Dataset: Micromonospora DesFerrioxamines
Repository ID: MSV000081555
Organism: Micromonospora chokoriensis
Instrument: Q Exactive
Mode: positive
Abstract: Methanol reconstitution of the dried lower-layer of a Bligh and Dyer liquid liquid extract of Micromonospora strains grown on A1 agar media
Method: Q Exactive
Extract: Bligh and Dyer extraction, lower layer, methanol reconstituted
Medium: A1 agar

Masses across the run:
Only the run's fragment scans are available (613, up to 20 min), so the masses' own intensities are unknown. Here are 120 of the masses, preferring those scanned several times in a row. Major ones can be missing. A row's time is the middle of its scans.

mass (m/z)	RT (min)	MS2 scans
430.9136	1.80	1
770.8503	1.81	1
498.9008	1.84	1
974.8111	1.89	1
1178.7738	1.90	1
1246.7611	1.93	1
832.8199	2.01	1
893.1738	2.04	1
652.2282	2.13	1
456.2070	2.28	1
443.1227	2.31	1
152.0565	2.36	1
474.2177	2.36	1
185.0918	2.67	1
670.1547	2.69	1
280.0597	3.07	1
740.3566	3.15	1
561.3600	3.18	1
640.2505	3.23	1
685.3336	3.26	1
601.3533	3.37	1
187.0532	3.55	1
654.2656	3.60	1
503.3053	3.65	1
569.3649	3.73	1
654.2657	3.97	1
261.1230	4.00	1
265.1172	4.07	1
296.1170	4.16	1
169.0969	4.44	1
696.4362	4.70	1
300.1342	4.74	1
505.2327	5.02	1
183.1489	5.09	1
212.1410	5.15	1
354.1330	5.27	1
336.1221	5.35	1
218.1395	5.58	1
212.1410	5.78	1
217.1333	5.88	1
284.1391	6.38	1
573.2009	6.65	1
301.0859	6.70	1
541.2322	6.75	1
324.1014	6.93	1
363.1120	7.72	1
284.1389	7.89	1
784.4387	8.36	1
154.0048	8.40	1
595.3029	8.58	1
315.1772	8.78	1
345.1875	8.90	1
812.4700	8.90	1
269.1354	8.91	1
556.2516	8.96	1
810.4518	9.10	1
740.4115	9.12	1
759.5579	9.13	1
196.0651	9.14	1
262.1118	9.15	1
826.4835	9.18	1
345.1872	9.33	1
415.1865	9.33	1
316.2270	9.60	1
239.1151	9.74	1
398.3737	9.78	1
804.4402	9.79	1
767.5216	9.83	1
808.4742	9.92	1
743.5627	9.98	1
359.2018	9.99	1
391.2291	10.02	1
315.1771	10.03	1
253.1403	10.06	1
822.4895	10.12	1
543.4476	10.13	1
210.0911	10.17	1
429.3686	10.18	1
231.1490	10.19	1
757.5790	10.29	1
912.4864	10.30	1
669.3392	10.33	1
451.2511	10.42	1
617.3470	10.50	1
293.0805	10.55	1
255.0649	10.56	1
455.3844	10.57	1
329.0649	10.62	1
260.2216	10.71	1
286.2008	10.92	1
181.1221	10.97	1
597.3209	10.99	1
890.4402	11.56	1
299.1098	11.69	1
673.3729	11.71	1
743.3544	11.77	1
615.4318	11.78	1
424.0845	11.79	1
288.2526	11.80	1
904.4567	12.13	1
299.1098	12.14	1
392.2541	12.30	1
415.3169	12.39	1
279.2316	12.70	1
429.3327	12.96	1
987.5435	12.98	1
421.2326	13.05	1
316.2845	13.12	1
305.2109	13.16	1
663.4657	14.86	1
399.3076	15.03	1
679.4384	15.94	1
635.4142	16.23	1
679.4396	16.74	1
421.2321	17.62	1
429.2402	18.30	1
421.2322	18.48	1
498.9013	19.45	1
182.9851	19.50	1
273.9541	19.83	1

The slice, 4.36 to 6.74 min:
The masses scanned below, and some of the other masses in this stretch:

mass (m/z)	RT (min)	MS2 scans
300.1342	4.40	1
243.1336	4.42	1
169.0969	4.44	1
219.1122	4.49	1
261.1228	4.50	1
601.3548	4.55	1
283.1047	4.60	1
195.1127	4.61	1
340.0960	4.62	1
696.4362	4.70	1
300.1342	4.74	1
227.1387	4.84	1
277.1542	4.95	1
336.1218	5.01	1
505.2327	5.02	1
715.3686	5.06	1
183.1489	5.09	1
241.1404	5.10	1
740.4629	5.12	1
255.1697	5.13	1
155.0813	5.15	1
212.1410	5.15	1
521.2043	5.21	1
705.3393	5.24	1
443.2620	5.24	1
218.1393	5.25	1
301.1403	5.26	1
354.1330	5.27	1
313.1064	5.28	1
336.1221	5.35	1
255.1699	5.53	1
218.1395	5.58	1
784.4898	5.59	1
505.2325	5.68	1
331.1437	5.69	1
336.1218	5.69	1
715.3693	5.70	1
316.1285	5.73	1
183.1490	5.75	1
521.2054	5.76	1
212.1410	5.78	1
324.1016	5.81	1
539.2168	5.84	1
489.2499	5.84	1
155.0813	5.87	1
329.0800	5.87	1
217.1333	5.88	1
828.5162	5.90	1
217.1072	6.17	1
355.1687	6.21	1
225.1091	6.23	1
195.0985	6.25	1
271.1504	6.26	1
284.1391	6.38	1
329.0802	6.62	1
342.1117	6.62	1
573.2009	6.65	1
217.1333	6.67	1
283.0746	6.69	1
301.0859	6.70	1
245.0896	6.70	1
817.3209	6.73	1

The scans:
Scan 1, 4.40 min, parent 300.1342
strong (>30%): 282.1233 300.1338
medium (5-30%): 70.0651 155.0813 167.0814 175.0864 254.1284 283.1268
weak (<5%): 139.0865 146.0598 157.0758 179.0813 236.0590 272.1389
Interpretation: Ion C16H18N3O3+, likely [M+H]+ of C16H17N3O3; structure open.
Structure candidates for C16H17N3O3 [M+H]+, most likely first:
  45% O=C1C2CC3(O)c4ccccc4NC3N2C(=O)C2CCCN12
  3% O=C1NC(CC23OC2Nc2ccccc23)C(=O)N2CCCC12 (in silico)
  52% none of these
Annotated peaks:
  m/z 300.1338 precursor
  m/z 282.1233 C16H16N3O2+ loss of H2O
  m/z 254.1284 C15H16N3O+ loss of CH2O2
  m/z 175.0864 C10H11N2O+
  m/z 167.0814 C8H11N2O2+
  m/z 155.0813 C7H11N2O2+
  m/z 139.0865 C7H11N2O+
  m/z 70.0651 C4H8N+

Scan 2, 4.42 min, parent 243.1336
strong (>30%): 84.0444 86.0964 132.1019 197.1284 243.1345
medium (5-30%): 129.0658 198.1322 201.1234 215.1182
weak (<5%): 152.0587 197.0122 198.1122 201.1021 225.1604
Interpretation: Ion C11H19N2O4+, likely [M+H]+ of C11H18N2O4; structure open. Likely class: Carboxylic acids and derivatives.
Structure candidates for C11H18N2O4 [M+H]+, most likely first:
  7% 3-(5-butan-2-yl-3,6-dioxopiperazin-2-yl)propanoic acid, CCC(C)C1NC(=O)C(CCC(=O)O)NC1=O
  6% PyroglutamylIsoleucine, CCC(C)C(NC(=O)C1CCC(=O)N1)C(=O)O
  5% Pyroglutamylleucine, CC(C)CC(NC(=O)C1CCC(=O)N1)C(=O)O
  82% none of these
Annotated peaks:
  m/z 243.1345 precursor
  m/z 201.1234 C9H17N2O3+ loss of C2H2O
  m/z 197.1284 C10H17N2O2+ loss of CH2O2
  m/z 132.1019 C6H14NO2+
  m/z 129.0658 C5H9N2O2+
  m/z 86.0964 C5H12N+
  m/z 84.0444 C4H6NO+

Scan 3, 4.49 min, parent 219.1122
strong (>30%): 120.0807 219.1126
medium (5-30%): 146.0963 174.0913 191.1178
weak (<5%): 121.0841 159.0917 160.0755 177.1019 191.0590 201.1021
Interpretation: Ion formula C12H15N2O2+; adduct and structure open. Likely class: Carboxylic acids and derivatives.
Annotated peaks:
  m/z 219.1126 precursor
  m/z 191.1178 C11H15N2O+ loss of CO
  m/z 174.0913 C11H12NO+ loss of CH3NO
  m/z 160.0755 C10H10NO+ loss of C2H5NO
  m/z 159.0917 C10H11N2+ loss of C2H4O2
  m/z 146.0963 C10H12N+ loss of C2H3NO2
  m/z 120.0807 C8H10N+ loss of C4H5NO2

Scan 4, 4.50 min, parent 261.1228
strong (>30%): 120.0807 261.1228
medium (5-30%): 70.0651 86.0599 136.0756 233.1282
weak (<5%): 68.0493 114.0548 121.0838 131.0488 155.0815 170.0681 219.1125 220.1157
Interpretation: Ion C14H17N2O3+, likely [M+H]+ of C14H16N2O3; structure open. Likely class: Carboxylic acids and derivatives.
Annotated peaks:
  m/z 261.1228 precursor
  m/z 233.1282 C13H17N2O2+ loss of CO
  m/z 219.1125 C12H15N2O2+ loss of C2H2O
  m/z 155.0815 C7H11N2O2+
  m/z 136.0756 C8H10NO+
  m/z 120.0807 C8H10N+
  m/z 114.0548 C5H8NO2+
  m/z 86.0599 C4H8NO+
  m/z 70.0651 C4H8N+

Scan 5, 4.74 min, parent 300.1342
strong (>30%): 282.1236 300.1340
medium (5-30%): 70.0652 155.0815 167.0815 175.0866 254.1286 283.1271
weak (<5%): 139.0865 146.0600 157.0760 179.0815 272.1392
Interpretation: Tentatively O=C1C2CC3(O)c4ccccc4NC3N2C(=O)C2CCCN12 or a related isomer (C16H17N3O3, [M+H]+). Likely class: Indoles and derivatives.
Annotated peaks:
  m/z 300.1340 precursor
  m/z 282.1236 C16H16N3O2+ loss of H2O
  m/z 272.1392 C15H18N3O2+ loss of CO
  m/z 254.1286 C15H16N3O+ loss of CH2O2
  m/z 175.0866 C10H11N2O+
  m/z 167.0815 C8H11N2O2+
  m/z 155.0815 C7H11N2O2+
  m/z 139.0865 C7H11N2O+
  m/z 70.0652 C4H8N+

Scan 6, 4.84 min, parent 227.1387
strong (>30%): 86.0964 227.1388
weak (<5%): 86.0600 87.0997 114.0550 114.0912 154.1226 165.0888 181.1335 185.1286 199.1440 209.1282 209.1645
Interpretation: Ion C11H19N2O3+, likely [M+H]+ of C11H18N2O3; structure open. Likely class: Carboxylic acids and derivatives.
Structure candidates for C11H18N2O3 [M+H]+, most likely first:
  27% CC(C)CC1NC(=O)C2C(O)CCN2C1=O
  12% cyclo(L-Leu-L-4-Hyp), CC(C)CC1NC(=O)C2CC(O)CN2C1=O
  9% cyclo(2-Hydroxy-Pro-Leu), CC(C)CC1NC(=O)C2(O)CCCN2C1=O
  6% CCC(C)C1NC(=O)C2C(O)CCN2C1=O
  6% CC(C)CC1N=C(O)C2CCC(O)N2C1=O
  40% none of these
Annotated peaks:
  m/z 227.1388 precursor
  m/z 209.1282 C11H17N2O2+ loss of H2O
  m/z 199.1440 C10H19N2O2+ loss of CO
  m/z 185.1286 C9H17N2O2+ loss of C2H2O
  m/z 181.1335 C10H17N2O+ loss of CH2O2
  m/z 154.1226 C9H16NO+ loss of C2H3NO2
  m/z 114.0912 C6H12NO+
  m/z 114.0550 C5H8NO2+
  m/z 86.0964 C5H12N+
  m/z 86.0600 C4H8NO+

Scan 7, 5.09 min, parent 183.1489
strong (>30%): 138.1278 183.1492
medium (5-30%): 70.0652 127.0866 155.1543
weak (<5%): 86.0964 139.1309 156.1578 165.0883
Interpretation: Ion C10H19N2O+, likely [M+H]+ of C10H18N2O; structure open. Likely class: Carboxylic acids and derivatives.
Annotated peaks:
  m/z 183.1492 precursor
  m/z 155.1543 C9H19N2+ loss of CO
  m/z 138.1278 C9H16N+ loss of CH3NO
  m/z 127.0866 C6H11N2O+ loss of C4H8
  m/z 70.0652 C4H8N+

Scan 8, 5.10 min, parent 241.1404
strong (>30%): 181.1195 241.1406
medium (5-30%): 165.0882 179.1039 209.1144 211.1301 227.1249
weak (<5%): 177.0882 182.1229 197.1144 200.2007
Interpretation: Precursor loses CH2O to 211.1301, CH4O to 209.1144, C2H4O2 to 181.1195.

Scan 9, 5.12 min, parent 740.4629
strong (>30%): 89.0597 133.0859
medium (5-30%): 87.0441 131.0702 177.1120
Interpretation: Likely HO-PEG16-OH, OCCOCCOCCOCCOCCOCCOCCOCCOCCOCCOCCOCCOCCOCCOCCOCCO (C32H66O17, [M+NH4]+). Likely class: Organooxygen compounds.
Structure candidates for C32H66O17 [M+NH4]+, most likely first:
  84% HO-PEG16-OH, OCCOCCOCCOCCOCCOCCOCCOCCOCCOCCOCCOCCOCCOCCOCCOCCO
  16% none of these
Annotated peaks:
  m/z 177.1120 C8H17O4+ (piece *CCOCCOCCOCCO)
  m/z 133.0859 C6H13O3+ (piece *CCOCCOCCO)
  m/z 131.0702 C6H11O3+
  m/z 89.0597 C4H9O2+ (piece *CCOCCO)
  m/z 87.0441 C4H7O2+

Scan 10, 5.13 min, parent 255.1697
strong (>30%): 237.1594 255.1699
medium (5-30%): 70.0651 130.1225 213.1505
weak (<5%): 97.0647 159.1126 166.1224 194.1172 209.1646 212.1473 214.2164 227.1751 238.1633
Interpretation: Ion C13H23N2O3+, likely [M+H]+ of C13H22N2O3; structure open. Likely class: Carboxylic acids and derivatives.
Annotated peaks:
  m/z 255.1699 precursor
  m/z 237.1594 C13H21N2O2+ loss of H2O
  m/z 227.1751 C12H23N2O2+ loss of CO
  m/z 209.1646 C12H21N2O+ loss of CH2O2
  m/z 194.1172 C11H16NO2+ loss of C2H7NO
  m/z 166.1224 C10H16NO+ loss of C3H7NO2
  m/z 159.1126 C7H15N2O2+ loss of C6H8O
  m/z 130.1225 C7H16NO+
  m/z 97.0647 C6H9O+
  m/z 70.0651 C4H8N+

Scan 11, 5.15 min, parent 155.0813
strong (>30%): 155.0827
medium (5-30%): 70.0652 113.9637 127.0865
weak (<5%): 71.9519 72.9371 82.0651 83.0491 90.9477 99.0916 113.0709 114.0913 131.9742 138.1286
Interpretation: Ion formula C7H11N2O2+; adduct and structure open.

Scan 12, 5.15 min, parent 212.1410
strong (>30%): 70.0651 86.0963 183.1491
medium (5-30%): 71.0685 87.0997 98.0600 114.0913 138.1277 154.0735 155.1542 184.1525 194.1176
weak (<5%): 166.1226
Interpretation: Low-mass fragments fit 138.1277 C9H16N+, 114.0913 C6H12NO+, 98.0600 C5H8NO+, 86.0963 C5H12N+, 70.0651 C4H8N+. Often a marker: 86.0963 (leucine or isoleucine immonium), 70.0651 (proline immonium); isomers are possible.

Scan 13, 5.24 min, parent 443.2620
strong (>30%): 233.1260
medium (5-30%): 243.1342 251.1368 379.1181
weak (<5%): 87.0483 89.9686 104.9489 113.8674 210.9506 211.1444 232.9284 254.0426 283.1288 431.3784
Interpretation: Tentative composition C22H36N4NaO4+. The call may need more than this one scan.
Annotated peaks:
  m/z 251.1368 C11H20N2NaO3+
  m/z 243.1342 C11H19N2O4+
  m/z 233.1260 C11H18N2NaO2+

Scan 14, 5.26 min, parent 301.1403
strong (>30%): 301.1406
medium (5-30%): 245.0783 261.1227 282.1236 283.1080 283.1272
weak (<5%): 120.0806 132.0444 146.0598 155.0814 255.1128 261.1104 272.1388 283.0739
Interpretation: Precursor loses C4H8 to 245.0783. Low-mass fragments fit 155.0814 C7H11N2O2+, 120.0806 C8H10N+. Often a marker: 120.0806 (phenylalanine immonium); isomers are possible.

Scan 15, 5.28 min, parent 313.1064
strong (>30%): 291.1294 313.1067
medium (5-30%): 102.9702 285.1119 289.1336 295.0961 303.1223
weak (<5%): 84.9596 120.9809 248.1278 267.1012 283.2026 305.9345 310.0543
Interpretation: Precursor loses H2O to 295.0961, CO to 285.1119.

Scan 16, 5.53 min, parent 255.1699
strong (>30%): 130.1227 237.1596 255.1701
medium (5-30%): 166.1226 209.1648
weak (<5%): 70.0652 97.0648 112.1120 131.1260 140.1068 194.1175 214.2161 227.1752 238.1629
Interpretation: Ion C13H23N2O3+, likely [M+H]+ of C13H22N2O3; structure open. Likely class: Carboxylic acids and derivatives.
Annotated peaks:
  m/z 255.1701 precursor
  m/z 237.1596 C13H21N2O2+ loss of H2O
  m/z 227.1752 C12H23N2O2+ loss of CO
  m/z 209.1648 C12H21N2O+ loss of CH2O2
  m/z 194.1175 C11H16NO2+ loss of C2H7NO
  m/z 166.1226 C10H16NO+ loss of C3H7NO2
  m/z 130.1227 C7H16NO+
  m/z 112.1120 C7H14N+
  m/z 97.0648 C6H9O+
  m/z 70.0652 C4H8N+

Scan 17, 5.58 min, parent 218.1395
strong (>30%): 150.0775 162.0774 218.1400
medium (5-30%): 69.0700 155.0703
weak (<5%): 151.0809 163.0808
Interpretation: Ion C11H16N5+, likely [M+H]+ of C11H15N5; structure open.
Structure candidates for C11H15N5 [M+H]+, most likely first:
  38% 9-methyl-N-(3-methylbut-2-enyl)purin-6-amine, CC(C)=CCNc1ncnc2c1ncn2C
  17% CC(C)=CCNc1ncnc2c1cnn2C
  4% N-methyl-N-(3-methylbut-2-enyl)-7H-purin-6-amine, CC(C)=CCN(C)c1ncnc2nc[nH]c12
  3% 7-methyl-N-(3-methylbut-2-enyl)purin-6-amine, CC(C)=CCNc1ncnc2ncn(C)c12
  38% none of these
Annotated peaks:
  m/z 218.1400 precursor
  m/z 162.0774 C7H8N5+ loss of C4H8
  m/z 150.0775 C6H8N5+ loss of C5H8
  m/z 69.0700 C5H9+

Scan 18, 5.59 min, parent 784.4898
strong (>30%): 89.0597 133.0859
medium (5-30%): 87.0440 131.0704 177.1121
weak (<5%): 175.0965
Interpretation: Likely HO-PEG17-OH, OCCOCCOCCOCCOCCOCCOCCOCCOCCOCCOCCOCCOCCOCCOCCOCCOCCO (C34H70O18, [M+NH4]+). Likely class: Organooxygen compounds.
Structure candidates for C34H70O18 [M+NH4]+, most likely first:
  87% HO-PEG17-OH, OCCOCCOCCOCCOCCOCCOCCOCCOCCOCCOCCOCCOCCOCCOCCOCCOCCO
  13% none of these
Annotated peaks:
  m/z 177.1121 C8H17O4+ (piece *CCOCCOCCOCCO)
  m/z 175.0965 C8H15O4+
  m/z 133.0859 C6H13O3+ (piece *CCOCCOCCO)
  m/z 131.0704 C6H11O3+
  m/z 89.0597 C4H9O2+ (piece *CCOCCO)
  m/z 87.0440 C4H7O2+

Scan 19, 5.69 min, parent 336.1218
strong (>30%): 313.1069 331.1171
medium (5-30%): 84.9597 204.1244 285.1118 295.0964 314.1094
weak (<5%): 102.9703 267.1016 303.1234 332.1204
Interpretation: Probably not a sample metabolite as such: calcium adduct ion, CaC14H22N3O4+.

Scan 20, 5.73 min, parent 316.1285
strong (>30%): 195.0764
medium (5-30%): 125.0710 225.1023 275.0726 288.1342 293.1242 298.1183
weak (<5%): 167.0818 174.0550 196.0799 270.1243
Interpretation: Ion C16H18N3O4+, likely [M+H]+ of C16H17N3O4; structure open.
Annotated peaks:
  m/z 298.1183 C16H16N3O3+ loss of H2O
  m/z 288.1342 C15H18N3O3+ loss of CO
  m/z 225.1023 C14H13N2O+ loss of C2H5NO3
  m/z 195.0764 C9H11N2O3+
  m/z 125.0710 C6H9N2O+

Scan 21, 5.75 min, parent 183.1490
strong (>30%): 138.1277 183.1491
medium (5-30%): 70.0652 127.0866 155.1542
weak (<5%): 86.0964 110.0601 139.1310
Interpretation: Tentative composition C10H19N2O+.
Annotated peaks:
  m/z 183.1491 precursor
  m/z 155.1542 C9H19N2+ loss of CO
  m/z 138.1277 C9H16N+ loss of CH3NO
  m/z 127.0866 C6H11N2O+ loss of C4H8
  m/z 70.0652 C4H8N+

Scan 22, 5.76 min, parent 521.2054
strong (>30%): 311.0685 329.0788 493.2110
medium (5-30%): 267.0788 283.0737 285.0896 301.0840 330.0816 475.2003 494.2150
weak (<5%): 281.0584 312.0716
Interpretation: Precursor loses CO to 493.2110, CH2O2 to 475.2003.

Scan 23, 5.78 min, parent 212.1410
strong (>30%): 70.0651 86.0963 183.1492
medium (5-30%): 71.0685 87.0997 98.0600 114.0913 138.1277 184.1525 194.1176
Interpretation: Low-mass fragments fit 138.1277 C9H16N+, 114.0913 C6H12NO+, 98.0600 C5H8NO+, 86.0963 C5H12N+, 70.0651 C4H8N+. Often a marker: 86.0963 (leucine or isoleucine immonium), 70.0651 (proline immonium); isomers are possible.

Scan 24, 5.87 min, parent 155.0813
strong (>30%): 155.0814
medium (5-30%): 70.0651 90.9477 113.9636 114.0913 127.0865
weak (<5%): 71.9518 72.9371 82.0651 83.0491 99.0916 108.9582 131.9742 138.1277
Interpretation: Ion formula C7H11N2O2+; adduct and structure open.

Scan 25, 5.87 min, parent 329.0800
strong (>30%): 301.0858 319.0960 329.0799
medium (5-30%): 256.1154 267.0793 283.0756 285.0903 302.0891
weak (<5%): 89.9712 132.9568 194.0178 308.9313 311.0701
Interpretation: Tentative composition C21H13O4+.
Annotated peaks:
  m/z 329.0799 precursor
  m/z 301.0858 C20H13O3+ loss of CO
  m/z 285.0903 C20H13O2+ loss of CO2
  m/z 283.0756 C20H11O2+ loss of CH2O2

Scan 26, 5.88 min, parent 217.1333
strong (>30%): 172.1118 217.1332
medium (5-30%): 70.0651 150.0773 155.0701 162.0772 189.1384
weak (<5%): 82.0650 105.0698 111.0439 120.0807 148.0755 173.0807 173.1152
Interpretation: Ion C13H17N2O+, likely [M+H]+ of C13H16N2O; structure open.
Structure candidates for C13H16N2O [M+H]+, most likely first:
  8% O=C1NC2CCCN2C1Cc1ccccc1 (in silico)
  4% O=C1NC(c2ccccc2)CN2CCCC12 (in silico)
  88% none of these
Annotated peaks:
  m/z 217.1332 precursor
  m/z 189.1384 C12H17N2+ loss of CO
  m/z 172.1118 C12H14N+ loss of CH3NO
  m/z 148.0755 C9H10NO+ loss of C4H7N
  m/z 120.0807 C8H10N+ loss of C5H7NO
  m/z 70.0651 C4H8N+

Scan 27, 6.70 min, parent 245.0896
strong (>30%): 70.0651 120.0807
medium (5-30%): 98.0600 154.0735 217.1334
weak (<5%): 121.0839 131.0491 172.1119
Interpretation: Low-mass fragments fit 120.0807 C8H10N+, 98.0600 C5H8NO+, 70.0651 C4H8N+. Often a marker: 120.0807 (phenylalanine immonium), 70.0651 (proline immonium); isomers are possible.

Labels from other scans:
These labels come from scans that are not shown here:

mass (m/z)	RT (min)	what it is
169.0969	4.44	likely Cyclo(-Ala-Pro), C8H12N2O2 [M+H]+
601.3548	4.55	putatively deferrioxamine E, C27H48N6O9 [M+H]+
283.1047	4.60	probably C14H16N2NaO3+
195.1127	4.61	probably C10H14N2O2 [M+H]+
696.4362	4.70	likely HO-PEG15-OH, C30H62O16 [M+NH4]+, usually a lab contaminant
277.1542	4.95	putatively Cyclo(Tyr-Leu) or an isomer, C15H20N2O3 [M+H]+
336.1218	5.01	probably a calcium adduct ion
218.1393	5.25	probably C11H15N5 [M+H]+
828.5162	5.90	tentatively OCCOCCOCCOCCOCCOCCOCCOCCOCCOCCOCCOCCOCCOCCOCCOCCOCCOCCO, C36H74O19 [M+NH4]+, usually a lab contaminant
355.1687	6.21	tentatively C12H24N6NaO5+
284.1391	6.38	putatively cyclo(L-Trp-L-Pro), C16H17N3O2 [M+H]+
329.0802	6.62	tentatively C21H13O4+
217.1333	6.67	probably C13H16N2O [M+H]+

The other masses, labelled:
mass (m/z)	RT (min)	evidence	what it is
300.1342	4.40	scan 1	probably C16H17N3O3 [M+H]+
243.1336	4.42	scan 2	probably C11H18N2O4 [M+H]+
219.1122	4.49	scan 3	C12H15N2O2+
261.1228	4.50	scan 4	probably C14H16N2O3 [M+H]+
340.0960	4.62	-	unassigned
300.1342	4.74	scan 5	tentatively O=C1C2CC3(O)c4ccccc4NC3N2C(=O)C2CCCN12 or an isomer, C16H17N3O3 [M+H]+
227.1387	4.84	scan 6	probably C11H18N2O3 [M+H]+
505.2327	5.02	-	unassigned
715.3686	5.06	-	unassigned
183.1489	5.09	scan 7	probably C10H18N2O [M+H]+
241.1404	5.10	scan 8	unassigned
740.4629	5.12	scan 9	likely HO-PEG16-OH, C32H66O17 [M+NH4]+, usually a lab contaminant
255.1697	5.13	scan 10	probably C13H22N2O3 [M+H]+
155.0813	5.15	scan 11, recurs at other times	probably C7H11N2O2+ (perhaps background, or a peak's tail)
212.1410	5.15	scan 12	unassigned
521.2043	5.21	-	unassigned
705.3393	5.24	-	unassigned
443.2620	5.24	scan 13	tentatively C22H36N4NaO4+
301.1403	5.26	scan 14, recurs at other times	unassigned (perhaps background, or a peak's tail)
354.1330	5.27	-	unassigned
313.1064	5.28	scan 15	unassigned
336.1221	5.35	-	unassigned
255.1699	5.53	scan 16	probably C13H22N2O3 [M+H]+
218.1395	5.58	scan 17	probably C11H15N5 [M+H]+
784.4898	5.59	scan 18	likely HO-PEG17-OH, C34H70O18 [M+NH4]+, usually a lab contaminant
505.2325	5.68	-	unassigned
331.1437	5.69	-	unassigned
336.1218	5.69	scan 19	probably a calcium adduct ion
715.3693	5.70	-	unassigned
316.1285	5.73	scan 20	probably C16H17N3O4 [M+H]+
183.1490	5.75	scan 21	tentatively C10H19N2O+
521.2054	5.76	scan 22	unassigned
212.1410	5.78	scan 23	unassigned
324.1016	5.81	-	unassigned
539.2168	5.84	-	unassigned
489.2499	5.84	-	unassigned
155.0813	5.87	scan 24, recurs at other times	probably C7H11N2O2+ (perhaps background, or a peak's tail)
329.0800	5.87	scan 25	tentatively C21H13O4+
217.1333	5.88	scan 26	probably C13H16N2O [M+H]+
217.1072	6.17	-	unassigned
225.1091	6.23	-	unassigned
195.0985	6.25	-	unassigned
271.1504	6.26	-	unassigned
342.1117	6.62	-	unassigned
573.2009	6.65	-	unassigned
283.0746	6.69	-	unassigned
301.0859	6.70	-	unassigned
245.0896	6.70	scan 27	unassigned
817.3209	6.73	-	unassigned